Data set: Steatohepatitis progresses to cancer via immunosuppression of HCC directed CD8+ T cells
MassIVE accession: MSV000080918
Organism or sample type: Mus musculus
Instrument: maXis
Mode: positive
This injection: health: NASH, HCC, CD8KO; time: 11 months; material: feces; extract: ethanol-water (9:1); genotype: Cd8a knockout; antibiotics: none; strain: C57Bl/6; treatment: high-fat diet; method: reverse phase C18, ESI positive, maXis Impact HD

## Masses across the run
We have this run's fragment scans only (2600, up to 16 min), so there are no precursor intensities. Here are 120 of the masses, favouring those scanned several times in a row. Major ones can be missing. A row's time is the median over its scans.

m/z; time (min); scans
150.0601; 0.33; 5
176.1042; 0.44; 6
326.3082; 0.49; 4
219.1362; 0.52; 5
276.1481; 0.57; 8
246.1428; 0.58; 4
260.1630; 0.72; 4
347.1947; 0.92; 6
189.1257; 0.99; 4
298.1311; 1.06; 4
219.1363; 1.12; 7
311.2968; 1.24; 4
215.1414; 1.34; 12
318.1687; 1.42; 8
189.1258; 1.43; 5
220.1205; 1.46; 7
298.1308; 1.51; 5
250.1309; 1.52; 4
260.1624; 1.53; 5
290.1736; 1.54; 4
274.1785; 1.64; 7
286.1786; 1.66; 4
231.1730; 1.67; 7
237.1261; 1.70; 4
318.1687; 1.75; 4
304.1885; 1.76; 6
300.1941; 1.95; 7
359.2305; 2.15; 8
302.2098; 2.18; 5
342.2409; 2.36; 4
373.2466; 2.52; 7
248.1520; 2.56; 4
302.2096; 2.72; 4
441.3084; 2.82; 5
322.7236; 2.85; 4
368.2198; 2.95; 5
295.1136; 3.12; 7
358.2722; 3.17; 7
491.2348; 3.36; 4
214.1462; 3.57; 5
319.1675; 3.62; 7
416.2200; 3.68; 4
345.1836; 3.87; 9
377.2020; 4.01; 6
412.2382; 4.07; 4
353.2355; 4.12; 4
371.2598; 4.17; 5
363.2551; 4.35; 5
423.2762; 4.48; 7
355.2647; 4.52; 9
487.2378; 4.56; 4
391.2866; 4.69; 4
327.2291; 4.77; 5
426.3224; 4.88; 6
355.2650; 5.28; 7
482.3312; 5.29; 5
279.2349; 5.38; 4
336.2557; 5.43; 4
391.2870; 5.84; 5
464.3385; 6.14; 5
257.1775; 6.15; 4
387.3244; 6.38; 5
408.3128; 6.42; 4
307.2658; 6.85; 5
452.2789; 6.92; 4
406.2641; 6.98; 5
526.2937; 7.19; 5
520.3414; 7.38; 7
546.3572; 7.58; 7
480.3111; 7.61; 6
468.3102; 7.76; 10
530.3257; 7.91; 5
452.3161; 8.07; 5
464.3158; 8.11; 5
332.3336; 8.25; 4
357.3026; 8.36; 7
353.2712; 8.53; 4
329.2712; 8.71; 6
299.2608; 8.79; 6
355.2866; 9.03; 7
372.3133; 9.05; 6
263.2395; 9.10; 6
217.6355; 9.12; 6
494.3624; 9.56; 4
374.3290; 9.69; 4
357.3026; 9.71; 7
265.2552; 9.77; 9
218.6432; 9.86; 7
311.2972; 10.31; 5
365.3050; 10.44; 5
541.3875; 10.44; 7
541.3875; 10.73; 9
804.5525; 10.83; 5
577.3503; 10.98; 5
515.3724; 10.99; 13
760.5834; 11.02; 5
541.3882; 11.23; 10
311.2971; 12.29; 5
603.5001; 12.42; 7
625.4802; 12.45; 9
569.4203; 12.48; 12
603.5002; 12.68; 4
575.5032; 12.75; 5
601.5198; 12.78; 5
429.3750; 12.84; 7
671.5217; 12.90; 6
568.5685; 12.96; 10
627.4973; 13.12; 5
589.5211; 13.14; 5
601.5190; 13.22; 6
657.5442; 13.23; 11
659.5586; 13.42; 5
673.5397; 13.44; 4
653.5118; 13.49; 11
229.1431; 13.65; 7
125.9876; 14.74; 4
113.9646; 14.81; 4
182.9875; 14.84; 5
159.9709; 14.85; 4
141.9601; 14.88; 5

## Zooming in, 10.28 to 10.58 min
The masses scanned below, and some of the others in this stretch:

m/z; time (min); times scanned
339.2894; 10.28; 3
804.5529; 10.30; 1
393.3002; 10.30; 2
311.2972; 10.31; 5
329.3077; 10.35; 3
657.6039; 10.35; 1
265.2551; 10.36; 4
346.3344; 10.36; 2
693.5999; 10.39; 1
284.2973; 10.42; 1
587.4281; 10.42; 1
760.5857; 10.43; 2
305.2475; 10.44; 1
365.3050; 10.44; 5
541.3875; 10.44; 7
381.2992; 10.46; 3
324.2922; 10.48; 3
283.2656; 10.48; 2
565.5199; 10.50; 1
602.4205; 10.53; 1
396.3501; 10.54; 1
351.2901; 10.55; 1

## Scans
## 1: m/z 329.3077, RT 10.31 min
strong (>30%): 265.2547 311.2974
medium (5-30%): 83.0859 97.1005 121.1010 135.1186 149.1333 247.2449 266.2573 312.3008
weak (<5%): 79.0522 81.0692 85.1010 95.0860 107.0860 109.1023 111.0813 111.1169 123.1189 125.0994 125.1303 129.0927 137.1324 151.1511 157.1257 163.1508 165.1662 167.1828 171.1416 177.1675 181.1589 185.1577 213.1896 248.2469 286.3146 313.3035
Level 3: related to the [M+H]+ ion of Methyl 12-hydroxyoctadecanoate, CCCCCCC(O)CCCCCCCCCCC(=O)OC, with +CH2 (+14.0157 Da). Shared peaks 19, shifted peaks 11. That gives C20H40O3 ([M+H]+). Most simply one more CH2 (methylated form or homolog), position undetermined. The link is tentative.
Peaks: 81.0692: C6H9+ | 83.0859: C6H11+ | 85.1010: C6H13+ | 95.0860: C7H11+ | 97.1005: C7H13+ | 107.0860: C8H11+ | 109.1023: C8H13+ | 111.0813: C7H11O+ | 111.1169: C8H15+ | 121.1010: C9H13+ | 123.1189: C9H15+ | 129.0927: C7H13O2+ | 135.1186: C10H15+ | 137.1324: C10H17+ | 149.1333: C11H17+ | 163.1508: C12H19+ | 165.1662: C12H21+ | 247.2449: C18H31+ | 265.2547: C18H33O+ | 311.2974: C20H39O2+ (loss of H2O)

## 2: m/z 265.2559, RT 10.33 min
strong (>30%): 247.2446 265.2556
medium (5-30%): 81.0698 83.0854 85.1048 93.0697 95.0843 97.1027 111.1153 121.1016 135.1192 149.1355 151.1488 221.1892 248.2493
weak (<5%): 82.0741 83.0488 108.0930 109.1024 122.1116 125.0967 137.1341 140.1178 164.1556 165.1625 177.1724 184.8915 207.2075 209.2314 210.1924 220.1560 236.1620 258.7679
The ion is C18H33O+. A better scan would help confirm this. Estimated probability 0.97.
Peaks: 81.0698: C6H9+ | 83.0488: C5H7O+ | 83.0854: C6H11+ | 93.0697: C7H9+ | 95.0843: C7H11+ | 97.1027: C7H13+ | 109.1024: C8H13+ | 121.1016: C9H13+ | 125.0967: C8H13O+ | 135.1192: C10H15+ | 137.1341: C10H17+ | 151.1488: C11H19+ | 221.1892: C15H25O+ (loss of C3H8) | 247.2446: C18H31+ (loss of H2O) | 265.2556: C18H33O+ (precursor)

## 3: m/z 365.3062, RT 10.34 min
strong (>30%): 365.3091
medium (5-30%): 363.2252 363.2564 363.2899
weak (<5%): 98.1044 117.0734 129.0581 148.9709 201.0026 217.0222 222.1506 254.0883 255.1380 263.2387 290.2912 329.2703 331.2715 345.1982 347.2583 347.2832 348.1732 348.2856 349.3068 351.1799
Tentative composition C21H42NaO3+. A better scan would help confirm this.

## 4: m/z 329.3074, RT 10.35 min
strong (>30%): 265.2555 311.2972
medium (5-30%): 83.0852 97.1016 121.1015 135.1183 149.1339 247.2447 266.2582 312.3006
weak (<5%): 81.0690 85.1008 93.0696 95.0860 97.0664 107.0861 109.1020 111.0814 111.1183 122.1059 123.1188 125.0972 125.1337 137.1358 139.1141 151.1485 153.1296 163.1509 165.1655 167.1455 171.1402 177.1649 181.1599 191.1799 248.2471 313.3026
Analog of Methyl 12-hydroxyoctadecanoate (CCCCCCC(O)CCCCCCCCCCC(=O)OC); mass difference +14.0157, +CH2. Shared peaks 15, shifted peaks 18. That gives C20H40O3 ([M+H]+). Suggests one more CH2 (methylated form or homolog). The formula is firmer than the structure.
Peaks: 81.0690: C6H9+ | 83.0852: C6H11+ | 85.1008: C6H13+ | 95.0860: C7H11+ | 97.0664: C6H9O+ | 97.1016: C7H13+ | 107.0861: C8H11+ | 109.1020: C8H13+ | 111.0814: C7H11O+ | 111.1183: C8H15+ | 121.1015: C9H13+ | 123.1188: C9H15+ | 125.0972: C8H13O+ | 125.1337: C9H17+ | 135.1183: C10H15+ | 139.1141: C9H15O+ | 149.1339: C11H17+ | 151.1485: C11H19+ | 153.1296: C10H17O+ | 163.1509: C12H19+ | 165.1655: C12H21+ | 167.1455: C11H19O+ | 171.1402: C10H19O2+ | 177.1649: C13H21+ | 247.2447: C18H31+ | 265.2555: C18H33O+ | 311.2972: C20H39O2+ (loss of H2O)

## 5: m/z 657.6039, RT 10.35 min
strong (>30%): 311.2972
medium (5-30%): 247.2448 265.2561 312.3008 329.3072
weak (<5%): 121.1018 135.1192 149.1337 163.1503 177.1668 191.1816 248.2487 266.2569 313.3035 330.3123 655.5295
Comes out with scan 1, and the two masses fit one molecule, C20H40O3, as [M+H]+ there and [2M+H]+ here. The ion is then C40H81O6+.
Peaks: 247.2448: C18H31+ | 265.2561: C18H33O+ | 311.2972: C20H39O2+ | 329.3072: C20H41O3+

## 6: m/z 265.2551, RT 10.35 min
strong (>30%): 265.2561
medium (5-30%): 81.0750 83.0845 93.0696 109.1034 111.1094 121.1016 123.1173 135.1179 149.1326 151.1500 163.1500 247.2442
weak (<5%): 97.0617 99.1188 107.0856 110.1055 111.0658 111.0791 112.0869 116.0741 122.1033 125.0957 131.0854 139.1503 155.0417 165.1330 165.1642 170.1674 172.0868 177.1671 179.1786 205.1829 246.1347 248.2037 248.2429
The ion is C18H33O+. Estimated probability 0.98.
Peaks: 83.0845: C6H11+ | 93.0696: C7H9+ | 99.1188: C7H15+ | 107.0856: C8H11+ | 109.1034: C8H13+ | 111.0791: C7H11O+ | 121.1016: C9H13+ | 123.1173: C9H15+ | 125.0957: C8H13O+ | 135.1179: C10H15+ | 139.1503: C10H19+ | 149.1326: C11H17+ | 151.1500: C11H19+ | 163.1500: C12H19+ | 165.1642: C12H21+ | 179.1786: C13H23+ (loss of C5H10O) | 247.2442: C18H31+ (loss of H2O) | 265.2561: C18H33O+ (precursor)

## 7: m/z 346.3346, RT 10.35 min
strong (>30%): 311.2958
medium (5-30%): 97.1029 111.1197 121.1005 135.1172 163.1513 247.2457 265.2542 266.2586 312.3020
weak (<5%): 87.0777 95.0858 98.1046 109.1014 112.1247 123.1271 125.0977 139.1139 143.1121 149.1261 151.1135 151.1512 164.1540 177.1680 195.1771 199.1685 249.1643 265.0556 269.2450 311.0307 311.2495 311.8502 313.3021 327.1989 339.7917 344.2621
Appears at about the same time as scan 1, and together they fit one molecule, C20H40O3, as [M+H]+ there and [M+NH4]+ here. The ion is then C20H44NO3+.
Peaks: 97.1029: C7H13+ | 121.1005: C9H13+ | 125.0977: C8H13O+ | 135.1172: C10H15+ | 247.2457: C18H31+ | 265.2542: C18H33O+ | 311.2958: C20H39O2+ (loss of H2O + NH3)
Structure candidates for C20H40O3 [M+NH4]+, most likely first: ethyl 12-hydroxyoctadecanoate, CCCCCCC(O)CCCCCCCCCCC(=O)OCC 0.13 | ethyl 9-hydroxyoctadecanoate, CCCCCCCCCC(O)CCCCCCCC(=O)OCC 0.10 | ethyl 7-hydroxyoctadecanoate, CCCCCCCCCCCC(O)CCCCCC(=O)OCC 0.06 | CCCCCCCCCCC(O)CCCCCCC(=O)OCC (in silico) 0.04 | ethyl 10-hydroxyoctadecanoate, CCCCCCCCC(O)CCCCCCCCC(=O)OCC 0.04 | none of these 0.63

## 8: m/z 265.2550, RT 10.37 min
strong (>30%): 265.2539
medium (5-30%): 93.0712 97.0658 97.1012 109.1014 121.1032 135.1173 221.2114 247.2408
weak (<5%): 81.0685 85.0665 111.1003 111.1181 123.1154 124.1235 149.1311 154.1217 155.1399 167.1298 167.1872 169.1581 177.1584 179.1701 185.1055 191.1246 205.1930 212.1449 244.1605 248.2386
The ion is C18H33O+. Estimated probability 0.98.
Peaks: 81.0685: C6H9+ | 85.0665: C5H9O+ | 93.0712: C7H9+ | 97.0658: C6H9O+ | 97.1012: C7H13+ | 109.1014: C8H13+ | 111.1181: C8H15+ | 121.1032: C9H13+ | 135.1173: C10H15+ | 169.1581: C11H21O+ (loss of C7H12) | 247.2408: C18H31+ (loss of H2O) | 265.2539: C18H33O+ (precursor)

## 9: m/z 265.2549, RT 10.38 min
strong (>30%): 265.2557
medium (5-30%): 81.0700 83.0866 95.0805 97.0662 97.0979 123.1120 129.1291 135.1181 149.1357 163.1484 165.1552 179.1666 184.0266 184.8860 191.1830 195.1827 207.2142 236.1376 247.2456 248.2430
The ion is C18H33O+. Estimated probability 0.91.
Peaks: 81.0700: C6H9+ | 83.0866: C6H11+ | 97.0662: C6H9O+ | 129.1291: C8H17O+ | 135.1181: C10H15+ | 163.1484: C12H19+ | 207.2142: C15H27+ (loss of C3H6O) | 247.2456: C18H31+ (loss of H2O) | 265.2557: C18H33O+ (precursor)

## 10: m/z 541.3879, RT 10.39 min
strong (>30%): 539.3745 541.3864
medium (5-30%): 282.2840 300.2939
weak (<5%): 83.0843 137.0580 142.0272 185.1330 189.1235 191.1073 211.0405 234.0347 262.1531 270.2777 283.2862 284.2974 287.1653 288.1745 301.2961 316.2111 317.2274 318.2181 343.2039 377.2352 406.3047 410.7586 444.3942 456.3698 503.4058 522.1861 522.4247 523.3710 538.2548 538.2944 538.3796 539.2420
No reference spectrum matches. Candidate ion formulas, none certain: C29H53N2O7+, score 0.11. By mass alone: 83.0843 C6H11+.

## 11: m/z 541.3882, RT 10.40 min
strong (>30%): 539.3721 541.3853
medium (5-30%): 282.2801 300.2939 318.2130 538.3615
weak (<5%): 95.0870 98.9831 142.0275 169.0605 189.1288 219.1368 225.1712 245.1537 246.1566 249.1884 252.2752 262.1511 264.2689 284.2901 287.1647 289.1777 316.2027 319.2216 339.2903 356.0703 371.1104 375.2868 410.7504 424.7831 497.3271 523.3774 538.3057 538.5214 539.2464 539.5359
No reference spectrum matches. Candidate ion formulas, none certain: C29H53N2O7+, score 0.31. By mass alone: 95.0870 C7H11+.

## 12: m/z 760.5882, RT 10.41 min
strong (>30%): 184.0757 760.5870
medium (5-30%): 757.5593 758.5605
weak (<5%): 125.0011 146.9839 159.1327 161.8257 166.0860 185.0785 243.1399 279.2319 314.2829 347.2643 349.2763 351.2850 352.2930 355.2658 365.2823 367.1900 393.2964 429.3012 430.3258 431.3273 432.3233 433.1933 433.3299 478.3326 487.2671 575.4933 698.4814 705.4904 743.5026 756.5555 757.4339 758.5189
Lipid PC 34:1 (C42H82NO8P, [M+H]+); chains and positions are not fixed. Estimated probability 0.96.
Peaks: 125.0011: C2H6O4P+ | 760.5870: C42H83NO8P+ (precursor)

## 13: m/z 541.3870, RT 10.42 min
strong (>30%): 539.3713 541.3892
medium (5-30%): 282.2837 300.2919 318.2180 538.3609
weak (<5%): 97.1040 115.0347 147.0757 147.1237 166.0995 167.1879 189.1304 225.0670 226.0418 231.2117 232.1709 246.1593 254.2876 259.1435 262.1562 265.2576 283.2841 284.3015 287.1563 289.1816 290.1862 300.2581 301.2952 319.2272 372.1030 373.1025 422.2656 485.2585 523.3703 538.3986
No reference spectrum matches. Candidate ion formulas, none certain: C29H53N2O7+, score 0.13. By mass alone: 147.0757 C5H11N2O3+.

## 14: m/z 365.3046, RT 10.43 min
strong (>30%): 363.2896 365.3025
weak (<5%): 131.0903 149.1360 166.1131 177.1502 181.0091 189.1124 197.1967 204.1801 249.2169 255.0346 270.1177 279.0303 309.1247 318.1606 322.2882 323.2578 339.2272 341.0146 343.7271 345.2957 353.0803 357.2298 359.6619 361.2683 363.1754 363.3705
The ion is C21H42NaO3+. Another ion of the same compound would help confirm this.

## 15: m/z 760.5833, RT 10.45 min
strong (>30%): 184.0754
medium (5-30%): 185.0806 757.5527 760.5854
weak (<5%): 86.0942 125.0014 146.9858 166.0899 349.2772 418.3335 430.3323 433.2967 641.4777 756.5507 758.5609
C42H83NO8P+; most likely C42H82NO8P as [M+H]+. No structure assigned. Estimated probability 0.91. Class: Glycerophospholipids.

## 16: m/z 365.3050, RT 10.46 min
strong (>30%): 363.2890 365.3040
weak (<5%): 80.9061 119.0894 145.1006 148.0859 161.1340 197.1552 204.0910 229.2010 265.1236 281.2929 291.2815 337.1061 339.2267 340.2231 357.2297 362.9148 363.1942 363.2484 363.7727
The ion is C21H42NaO3+. Another ion of the same compound would help confirm this.

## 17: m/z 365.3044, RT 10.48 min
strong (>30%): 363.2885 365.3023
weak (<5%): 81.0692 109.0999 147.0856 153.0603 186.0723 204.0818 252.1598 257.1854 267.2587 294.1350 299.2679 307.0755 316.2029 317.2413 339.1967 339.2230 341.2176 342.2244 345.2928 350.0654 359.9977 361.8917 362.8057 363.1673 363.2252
The ion is C21H42NaO3+. Another ion of the same compound would help confirm this.

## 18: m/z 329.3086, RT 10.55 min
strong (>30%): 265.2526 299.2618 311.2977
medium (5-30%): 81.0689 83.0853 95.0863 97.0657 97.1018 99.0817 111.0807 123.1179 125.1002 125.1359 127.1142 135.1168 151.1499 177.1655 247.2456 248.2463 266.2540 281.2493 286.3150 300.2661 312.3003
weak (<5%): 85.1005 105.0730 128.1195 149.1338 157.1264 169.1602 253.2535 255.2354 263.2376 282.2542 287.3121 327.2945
C20H41O3+; most likely C20H40O3 as [M+H]+. No structure assigned. Estimated probability 0.96.
Peaks: 81.0689: C6H9+ | 83.0853: C6H11+ | 95.0863: C7H11+ | 97.0657: C6H9O+ | 97.1018: C7H13+ | 99.0817: C6H11O+ | 111.0807: C7H11O+ | 123.1179: C9H15+ | 127.1142: C8H15O+ | 135.1168: C10H15+ | 151.1499: C11H19+ | 177.1655: C13H21+ | 247.2456: C18H31+ | 253.2535: C17H33O+ (loss of C3H8O2) | 255.2354: C16H31O2+ (loss of C4H10O) | 263.2376: C18H31O+ | 265.2526: C18H33O+ | 281.2493: C18H33O2+ | 299.2618: C18H35O3+ (loss of C2H6) | 311.2977: C20H39O2+ (loss of H2O)

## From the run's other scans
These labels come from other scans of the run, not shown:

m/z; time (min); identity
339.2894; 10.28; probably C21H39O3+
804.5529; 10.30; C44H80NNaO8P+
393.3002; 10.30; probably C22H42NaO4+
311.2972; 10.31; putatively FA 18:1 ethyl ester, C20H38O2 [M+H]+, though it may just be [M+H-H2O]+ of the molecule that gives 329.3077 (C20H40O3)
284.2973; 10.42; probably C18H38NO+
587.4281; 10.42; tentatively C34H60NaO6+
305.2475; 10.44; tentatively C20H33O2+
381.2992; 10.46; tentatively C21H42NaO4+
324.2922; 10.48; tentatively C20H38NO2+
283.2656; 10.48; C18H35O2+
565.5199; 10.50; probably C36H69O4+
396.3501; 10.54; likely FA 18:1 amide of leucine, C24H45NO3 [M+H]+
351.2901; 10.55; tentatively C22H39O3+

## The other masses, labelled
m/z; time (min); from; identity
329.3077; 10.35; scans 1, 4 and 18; probably C20H40O3 [M+H]+
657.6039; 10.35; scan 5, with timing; probably [2M+H]+ of the molecule that gives 329.3077 (C20H40O3)
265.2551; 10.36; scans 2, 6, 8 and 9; probably C18H33O+
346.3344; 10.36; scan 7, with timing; probably [M+NH4]+ of the molecule that gives 329.3077 (C20H40O3)
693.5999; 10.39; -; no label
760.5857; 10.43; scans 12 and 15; PC 34:1, C42H82NO8P [M+H]+
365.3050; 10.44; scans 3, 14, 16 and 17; tentatively C21H42NaO3+
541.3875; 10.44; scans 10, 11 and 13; no label
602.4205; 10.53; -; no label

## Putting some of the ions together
- At 10.35 min, 3 masses probably come from one molecule, C20H40O3: 329.3077 [M+H]+, 346.3344 [M+NH4]+ and 657.6039 [2M+H]+.